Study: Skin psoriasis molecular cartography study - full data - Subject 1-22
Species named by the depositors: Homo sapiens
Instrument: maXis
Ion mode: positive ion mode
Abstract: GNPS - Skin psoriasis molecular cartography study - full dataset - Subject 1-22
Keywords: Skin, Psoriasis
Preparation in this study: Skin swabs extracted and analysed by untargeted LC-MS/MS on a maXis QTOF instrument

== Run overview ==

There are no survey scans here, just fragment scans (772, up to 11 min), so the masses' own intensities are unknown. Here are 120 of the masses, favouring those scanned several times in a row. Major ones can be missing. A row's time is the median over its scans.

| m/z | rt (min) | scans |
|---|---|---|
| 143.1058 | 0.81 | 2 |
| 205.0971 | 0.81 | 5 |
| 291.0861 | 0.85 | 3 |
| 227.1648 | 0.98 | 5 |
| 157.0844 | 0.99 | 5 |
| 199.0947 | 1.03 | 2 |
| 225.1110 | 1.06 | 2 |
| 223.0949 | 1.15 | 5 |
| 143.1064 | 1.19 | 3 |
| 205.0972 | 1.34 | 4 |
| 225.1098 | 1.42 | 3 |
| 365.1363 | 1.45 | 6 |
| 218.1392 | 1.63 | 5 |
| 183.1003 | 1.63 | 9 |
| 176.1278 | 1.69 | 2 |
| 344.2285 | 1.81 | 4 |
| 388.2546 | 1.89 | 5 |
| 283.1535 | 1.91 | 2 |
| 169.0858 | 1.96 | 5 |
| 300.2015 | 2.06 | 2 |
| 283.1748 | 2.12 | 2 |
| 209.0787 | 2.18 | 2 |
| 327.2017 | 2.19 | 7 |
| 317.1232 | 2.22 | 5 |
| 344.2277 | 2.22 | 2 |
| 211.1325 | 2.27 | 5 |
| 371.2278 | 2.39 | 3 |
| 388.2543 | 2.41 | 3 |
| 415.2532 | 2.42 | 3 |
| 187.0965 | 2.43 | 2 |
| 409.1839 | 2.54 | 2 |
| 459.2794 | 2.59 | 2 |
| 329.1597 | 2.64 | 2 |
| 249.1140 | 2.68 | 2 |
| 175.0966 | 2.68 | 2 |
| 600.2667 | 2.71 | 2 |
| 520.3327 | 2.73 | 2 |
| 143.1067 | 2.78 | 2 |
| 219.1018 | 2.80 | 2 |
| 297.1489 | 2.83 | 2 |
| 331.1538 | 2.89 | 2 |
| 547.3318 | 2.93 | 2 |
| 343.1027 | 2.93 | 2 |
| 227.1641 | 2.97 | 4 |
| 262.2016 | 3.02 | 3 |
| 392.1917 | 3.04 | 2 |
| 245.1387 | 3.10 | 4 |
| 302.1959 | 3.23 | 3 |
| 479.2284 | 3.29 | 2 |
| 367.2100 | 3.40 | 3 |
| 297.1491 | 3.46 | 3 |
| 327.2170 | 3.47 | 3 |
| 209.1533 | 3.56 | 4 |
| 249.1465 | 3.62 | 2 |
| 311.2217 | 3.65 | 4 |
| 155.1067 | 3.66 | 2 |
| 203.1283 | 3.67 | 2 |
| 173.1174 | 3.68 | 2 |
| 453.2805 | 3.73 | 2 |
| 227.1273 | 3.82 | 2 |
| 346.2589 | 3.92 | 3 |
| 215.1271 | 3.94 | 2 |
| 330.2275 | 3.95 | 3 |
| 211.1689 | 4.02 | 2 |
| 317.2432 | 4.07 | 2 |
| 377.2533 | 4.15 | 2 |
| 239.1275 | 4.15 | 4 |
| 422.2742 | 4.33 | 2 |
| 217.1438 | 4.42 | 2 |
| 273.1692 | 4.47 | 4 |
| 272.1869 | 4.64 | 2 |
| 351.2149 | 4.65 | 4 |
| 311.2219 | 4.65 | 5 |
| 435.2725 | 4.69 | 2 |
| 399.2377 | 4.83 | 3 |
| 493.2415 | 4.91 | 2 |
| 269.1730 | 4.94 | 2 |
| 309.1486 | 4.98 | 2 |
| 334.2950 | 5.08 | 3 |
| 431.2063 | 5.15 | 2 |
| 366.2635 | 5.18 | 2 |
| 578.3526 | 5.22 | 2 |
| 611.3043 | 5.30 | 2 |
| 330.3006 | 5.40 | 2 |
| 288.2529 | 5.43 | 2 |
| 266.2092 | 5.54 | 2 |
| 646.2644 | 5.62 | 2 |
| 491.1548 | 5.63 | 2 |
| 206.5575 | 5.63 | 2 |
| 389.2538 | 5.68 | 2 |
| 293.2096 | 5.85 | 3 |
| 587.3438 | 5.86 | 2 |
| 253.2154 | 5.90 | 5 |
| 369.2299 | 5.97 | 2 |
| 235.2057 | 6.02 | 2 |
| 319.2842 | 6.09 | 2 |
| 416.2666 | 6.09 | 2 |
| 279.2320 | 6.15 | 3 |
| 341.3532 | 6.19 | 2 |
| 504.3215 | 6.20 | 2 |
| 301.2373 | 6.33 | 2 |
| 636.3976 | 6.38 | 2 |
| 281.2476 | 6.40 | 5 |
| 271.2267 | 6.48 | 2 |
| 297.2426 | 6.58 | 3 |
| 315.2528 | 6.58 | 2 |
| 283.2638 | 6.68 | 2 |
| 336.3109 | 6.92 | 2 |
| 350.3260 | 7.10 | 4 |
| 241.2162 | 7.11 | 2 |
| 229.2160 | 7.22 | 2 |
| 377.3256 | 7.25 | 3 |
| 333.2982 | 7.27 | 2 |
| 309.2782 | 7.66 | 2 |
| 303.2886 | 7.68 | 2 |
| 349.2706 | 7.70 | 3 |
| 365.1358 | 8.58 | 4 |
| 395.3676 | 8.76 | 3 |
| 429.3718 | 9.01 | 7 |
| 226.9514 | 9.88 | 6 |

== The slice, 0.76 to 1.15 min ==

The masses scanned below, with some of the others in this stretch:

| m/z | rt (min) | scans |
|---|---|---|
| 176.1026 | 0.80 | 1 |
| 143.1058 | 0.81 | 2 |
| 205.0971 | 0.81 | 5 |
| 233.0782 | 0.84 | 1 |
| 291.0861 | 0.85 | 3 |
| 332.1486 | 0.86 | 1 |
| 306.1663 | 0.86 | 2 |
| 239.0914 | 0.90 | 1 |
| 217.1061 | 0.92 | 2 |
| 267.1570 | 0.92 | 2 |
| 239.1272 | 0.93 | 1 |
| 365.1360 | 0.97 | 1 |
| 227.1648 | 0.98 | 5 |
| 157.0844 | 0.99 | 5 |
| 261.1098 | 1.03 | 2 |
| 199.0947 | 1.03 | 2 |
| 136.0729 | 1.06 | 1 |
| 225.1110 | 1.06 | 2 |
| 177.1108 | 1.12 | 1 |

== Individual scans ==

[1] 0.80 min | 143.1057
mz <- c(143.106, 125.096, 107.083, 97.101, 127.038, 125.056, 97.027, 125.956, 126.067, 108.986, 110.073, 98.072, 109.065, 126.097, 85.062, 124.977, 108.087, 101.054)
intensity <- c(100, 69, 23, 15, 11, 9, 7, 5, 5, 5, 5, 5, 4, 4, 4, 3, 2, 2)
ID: C8H15O2+; most likely C8H14O2 as [M+H]+. No structure assigned. Class: Lactones. This scan alone may not settle the call.
Peak formulas, by exact mass: m/z 143.106 C8H15O2+ (precursor); m/z 125.096 C8H13O+ (loss of H2O); m/z 109.065 C7H9O+; m/z 97.101 C7H13+ (loss of CH2O2)
Ranked candidates for C8H14O2 [M+H]+: 0.31 CCCC1CCCC(=O)O1; 0.10 gamma-Octanolactone, CCCCC1CCC(=O)O1; 0.59 not listed

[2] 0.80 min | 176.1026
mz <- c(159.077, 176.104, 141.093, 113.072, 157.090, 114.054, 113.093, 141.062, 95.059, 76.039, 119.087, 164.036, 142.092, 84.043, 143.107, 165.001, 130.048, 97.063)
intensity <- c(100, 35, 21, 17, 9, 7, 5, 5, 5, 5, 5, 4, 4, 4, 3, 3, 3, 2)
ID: Tentatively Citrulline, NC(=O)NCCCC(N)C(=O)O or a related isomer (C6H13N3O3, [M+H]+). Class: Carboxylic acids and derivatives.
Peak formulas, by exact mass: m/z 176.104 C6H14N3O3+ (precursor); m/z 159.077 C6H11N2O3+ (loss of NH3); m/z 114.054 C5H8NO2+ (loss of CH6N2O); m/z 113.072 C5H9N2O+ (loss of CH5NO2); m/z 95.059 C5H7N2+; m/z 76.039 C2H6NO2+
Ranked candidates for C6H13N3O3 [M+H]+: 0.44 Citrulline, NC(=O)NCCCC(N)C(=O)O; 0.56 not listed

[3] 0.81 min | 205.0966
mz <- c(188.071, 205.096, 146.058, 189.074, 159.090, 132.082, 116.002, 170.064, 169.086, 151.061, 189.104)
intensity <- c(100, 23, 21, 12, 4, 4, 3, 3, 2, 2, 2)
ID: Likely Tryptophan, NC(Cc1c[nH]c2ccccc12)C(=O)O (C11H12N2O2, [M+H]+). Class: Indoles and derivatives. This scan alone may not settle the call.
Peak formulas, by exact mass: m/z 205.096 C11H13N2O2+ (precursor); m/z 188.071 C11H10NO2+ (loss of NH3)
Ranked candidates for C11H12N2O2 [M+H]+: 0.72 Tryptophan, NC(Cc1c[nH]c2ccccc12)C(=O)O; 0.28 not listed

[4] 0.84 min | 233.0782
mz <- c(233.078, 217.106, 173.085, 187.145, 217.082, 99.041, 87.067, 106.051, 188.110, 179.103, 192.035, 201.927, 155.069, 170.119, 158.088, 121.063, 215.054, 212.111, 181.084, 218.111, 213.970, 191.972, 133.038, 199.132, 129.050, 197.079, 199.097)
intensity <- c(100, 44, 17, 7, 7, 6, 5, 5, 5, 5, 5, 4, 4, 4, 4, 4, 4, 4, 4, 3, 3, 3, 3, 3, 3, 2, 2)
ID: Ion formula probably C11H14NaO4+. This spectrum alone may not be enough to confirm it.

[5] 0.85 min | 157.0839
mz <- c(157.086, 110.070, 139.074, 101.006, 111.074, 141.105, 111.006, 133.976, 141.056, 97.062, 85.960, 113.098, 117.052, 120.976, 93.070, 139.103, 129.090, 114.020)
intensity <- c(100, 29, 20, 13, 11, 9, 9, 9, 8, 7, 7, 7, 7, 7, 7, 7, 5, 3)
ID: Neutral losses: H2O to 139.074, CO to 129.090, C2H4O2 to 97.062. By mass alone: 93.070 C7H9+.

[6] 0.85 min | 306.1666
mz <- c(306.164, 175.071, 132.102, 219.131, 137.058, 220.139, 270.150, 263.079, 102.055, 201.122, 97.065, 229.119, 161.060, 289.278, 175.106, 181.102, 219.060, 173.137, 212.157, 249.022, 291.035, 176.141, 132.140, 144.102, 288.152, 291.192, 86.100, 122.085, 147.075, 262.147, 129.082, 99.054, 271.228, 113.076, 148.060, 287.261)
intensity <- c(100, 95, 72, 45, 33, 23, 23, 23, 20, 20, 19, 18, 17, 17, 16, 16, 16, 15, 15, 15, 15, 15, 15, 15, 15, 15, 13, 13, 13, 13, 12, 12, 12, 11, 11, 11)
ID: Ion formula C12H24N3O6+; adduct and structure open. This scan alone may not settle the call.

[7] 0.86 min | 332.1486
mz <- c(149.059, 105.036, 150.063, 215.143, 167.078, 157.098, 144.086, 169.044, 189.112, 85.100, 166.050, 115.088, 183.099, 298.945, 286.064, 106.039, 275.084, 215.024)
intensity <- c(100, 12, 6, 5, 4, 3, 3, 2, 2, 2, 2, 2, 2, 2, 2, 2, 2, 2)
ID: Likely Diethylene glycol dibenzoate, O=C(OCCOCCOC(=O)c1ccccc1)c1ccccc1 (C18H18O5, [M+NH4]+). This scan alone may not settle the call.
Peak formulas, by exact mass: m/z 215.143 C15H19O+; m/z 149.059 C9H9O2+ (*CCOC(=O)c1ccccc1)
Ranked candidates for C18H18O5 [M+NH4]+: 0.73 Diethylene glycol dibenzoate, O=C(OCCOCCOC(=O)c1ccccc1)c1ccccc1; 0.27 not listed

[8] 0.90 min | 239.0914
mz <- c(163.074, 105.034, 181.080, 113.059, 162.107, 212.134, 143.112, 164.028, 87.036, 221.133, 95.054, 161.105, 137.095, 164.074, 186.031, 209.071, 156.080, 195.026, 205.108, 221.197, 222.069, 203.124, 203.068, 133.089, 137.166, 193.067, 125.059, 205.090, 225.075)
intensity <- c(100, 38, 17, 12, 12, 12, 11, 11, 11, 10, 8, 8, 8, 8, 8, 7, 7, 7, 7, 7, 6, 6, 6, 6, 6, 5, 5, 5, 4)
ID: Tentative formulas, best first: C13H11N4O+ 0.51; C12H15O5+ 0.48. Top candidate: [M+H]+ of C13H10N4O. If C13H11N4O+: assigned ions: 156.080 C11H10N+, 105.034 C7H5O+.

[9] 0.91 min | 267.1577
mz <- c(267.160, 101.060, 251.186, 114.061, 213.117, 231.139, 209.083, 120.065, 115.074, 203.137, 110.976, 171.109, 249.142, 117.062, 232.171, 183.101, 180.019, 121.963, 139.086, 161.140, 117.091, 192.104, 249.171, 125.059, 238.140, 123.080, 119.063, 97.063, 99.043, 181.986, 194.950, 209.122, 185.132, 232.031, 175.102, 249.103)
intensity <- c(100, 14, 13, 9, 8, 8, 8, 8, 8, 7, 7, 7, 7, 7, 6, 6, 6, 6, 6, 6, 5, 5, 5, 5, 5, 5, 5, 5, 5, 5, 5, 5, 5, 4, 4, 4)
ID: Ion formula probably C15H23O4+. This scan alone may not settle the call.

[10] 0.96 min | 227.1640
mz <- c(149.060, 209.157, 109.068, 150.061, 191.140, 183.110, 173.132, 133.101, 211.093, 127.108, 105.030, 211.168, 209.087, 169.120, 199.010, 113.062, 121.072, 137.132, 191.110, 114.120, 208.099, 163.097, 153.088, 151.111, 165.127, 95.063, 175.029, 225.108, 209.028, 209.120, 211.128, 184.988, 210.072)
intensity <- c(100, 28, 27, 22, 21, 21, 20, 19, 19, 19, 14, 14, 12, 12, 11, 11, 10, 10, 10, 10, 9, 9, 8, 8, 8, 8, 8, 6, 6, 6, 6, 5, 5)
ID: Ion formula probably C13H23O3+. Much of the strong signal is not assigned to this ion.

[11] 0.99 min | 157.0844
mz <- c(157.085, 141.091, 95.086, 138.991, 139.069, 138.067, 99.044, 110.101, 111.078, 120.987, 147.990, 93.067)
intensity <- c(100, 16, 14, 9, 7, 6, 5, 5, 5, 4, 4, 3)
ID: Ion formula probably C6H14NaO3+. This scan alone may not settle the call.

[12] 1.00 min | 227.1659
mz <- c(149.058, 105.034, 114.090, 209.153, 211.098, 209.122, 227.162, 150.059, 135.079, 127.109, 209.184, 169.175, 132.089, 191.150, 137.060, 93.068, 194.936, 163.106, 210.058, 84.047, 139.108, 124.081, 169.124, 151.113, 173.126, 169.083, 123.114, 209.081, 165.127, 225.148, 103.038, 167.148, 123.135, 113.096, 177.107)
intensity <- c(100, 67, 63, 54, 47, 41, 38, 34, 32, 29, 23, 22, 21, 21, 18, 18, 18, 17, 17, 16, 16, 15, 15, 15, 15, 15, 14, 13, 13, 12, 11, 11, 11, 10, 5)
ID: Ion formula probably C13H23O3+. This scan alone may not settle the call. Much of the strong signal is not assigned to this ion.

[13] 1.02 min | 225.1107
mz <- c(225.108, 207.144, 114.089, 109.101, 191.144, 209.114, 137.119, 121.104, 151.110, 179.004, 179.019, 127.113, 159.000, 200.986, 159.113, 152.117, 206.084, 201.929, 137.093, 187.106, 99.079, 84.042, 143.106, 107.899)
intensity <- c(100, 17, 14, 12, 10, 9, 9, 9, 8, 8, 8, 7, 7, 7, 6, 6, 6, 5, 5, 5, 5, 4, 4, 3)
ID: Ion formula probably C10H18NaO4+. This scan alone may not settle the call.

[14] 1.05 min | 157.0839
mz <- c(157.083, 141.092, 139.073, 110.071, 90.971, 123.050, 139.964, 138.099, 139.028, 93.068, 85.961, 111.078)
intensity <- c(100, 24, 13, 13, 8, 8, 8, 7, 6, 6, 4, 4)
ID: Ion formula probably C6H14NaO3+. This scan alone may not settle the call.

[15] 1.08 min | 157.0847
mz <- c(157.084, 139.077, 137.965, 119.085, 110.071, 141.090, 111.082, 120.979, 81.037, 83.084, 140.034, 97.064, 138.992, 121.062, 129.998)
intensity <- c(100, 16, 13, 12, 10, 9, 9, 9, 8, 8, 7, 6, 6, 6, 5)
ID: Ion formula probably C6H14NaO3+. This scan alone may not settle the call.

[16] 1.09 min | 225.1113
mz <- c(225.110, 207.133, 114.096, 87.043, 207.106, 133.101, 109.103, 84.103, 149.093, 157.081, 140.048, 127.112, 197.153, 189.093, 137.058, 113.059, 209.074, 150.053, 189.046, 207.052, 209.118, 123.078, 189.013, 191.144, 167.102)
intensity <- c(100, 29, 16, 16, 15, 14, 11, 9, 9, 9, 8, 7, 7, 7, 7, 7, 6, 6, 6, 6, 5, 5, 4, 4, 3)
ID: By mass alone: 133.101 C10H13+, 87.043 C4H7O2+.

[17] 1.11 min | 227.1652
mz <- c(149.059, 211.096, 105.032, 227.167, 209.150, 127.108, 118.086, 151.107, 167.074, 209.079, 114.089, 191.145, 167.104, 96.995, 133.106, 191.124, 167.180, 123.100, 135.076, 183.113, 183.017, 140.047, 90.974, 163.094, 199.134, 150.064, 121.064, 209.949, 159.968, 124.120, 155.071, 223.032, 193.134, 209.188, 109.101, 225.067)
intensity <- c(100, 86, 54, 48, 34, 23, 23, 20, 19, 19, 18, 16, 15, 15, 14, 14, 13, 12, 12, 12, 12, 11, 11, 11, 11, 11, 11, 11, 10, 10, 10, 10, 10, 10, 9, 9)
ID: Ion formula probably C13H23O3+. This scan alone may not settle the call. Much of the strong signal is not assigned to this ion.

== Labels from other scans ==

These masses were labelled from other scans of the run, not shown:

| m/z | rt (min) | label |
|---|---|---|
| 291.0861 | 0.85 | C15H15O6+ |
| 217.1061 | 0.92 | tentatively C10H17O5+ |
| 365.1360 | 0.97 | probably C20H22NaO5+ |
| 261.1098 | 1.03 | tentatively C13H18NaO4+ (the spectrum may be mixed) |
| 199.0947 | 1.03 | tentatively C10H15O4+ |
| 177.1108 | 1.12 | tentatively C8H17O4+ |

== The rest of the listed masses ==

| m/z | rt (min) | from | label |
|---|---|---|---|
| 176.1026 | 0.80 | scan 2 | tentatively Citrulline or an isomer, C6H13N3O3 [M+H]+ |
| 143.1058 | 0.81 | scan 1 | probably C8H14O2 [M+H]+ |
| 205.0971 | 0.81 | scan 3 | likely Tryptophan, C11H12N2O2 [M+H]+ |
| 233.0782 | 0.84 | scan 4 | tentatively C11H14NaO4+ |
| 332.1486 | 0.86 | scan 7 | likely Diethylene glycol dibenzoate, C18H18O5 [M+NH4]+, usually a lab contaminant |
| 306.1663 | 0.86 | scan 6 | probably C12H24N3O6+ |
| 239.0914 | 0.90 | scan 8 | unknown |
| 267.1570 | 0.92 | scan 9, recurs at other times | tentatively C15H23O4+ (perhaps background, or a peak's tail) |
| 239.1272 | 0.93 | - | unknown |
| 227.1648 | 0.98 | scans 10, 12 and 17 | tentatively C13H23O3+ (the spectrum may be mixed) |
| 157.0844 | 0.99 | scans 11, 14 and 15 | tentatively C6H14NaO3+ |
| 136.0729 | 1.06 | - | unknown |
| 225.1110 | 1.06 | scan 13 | tentatively C10H18NaO4+ |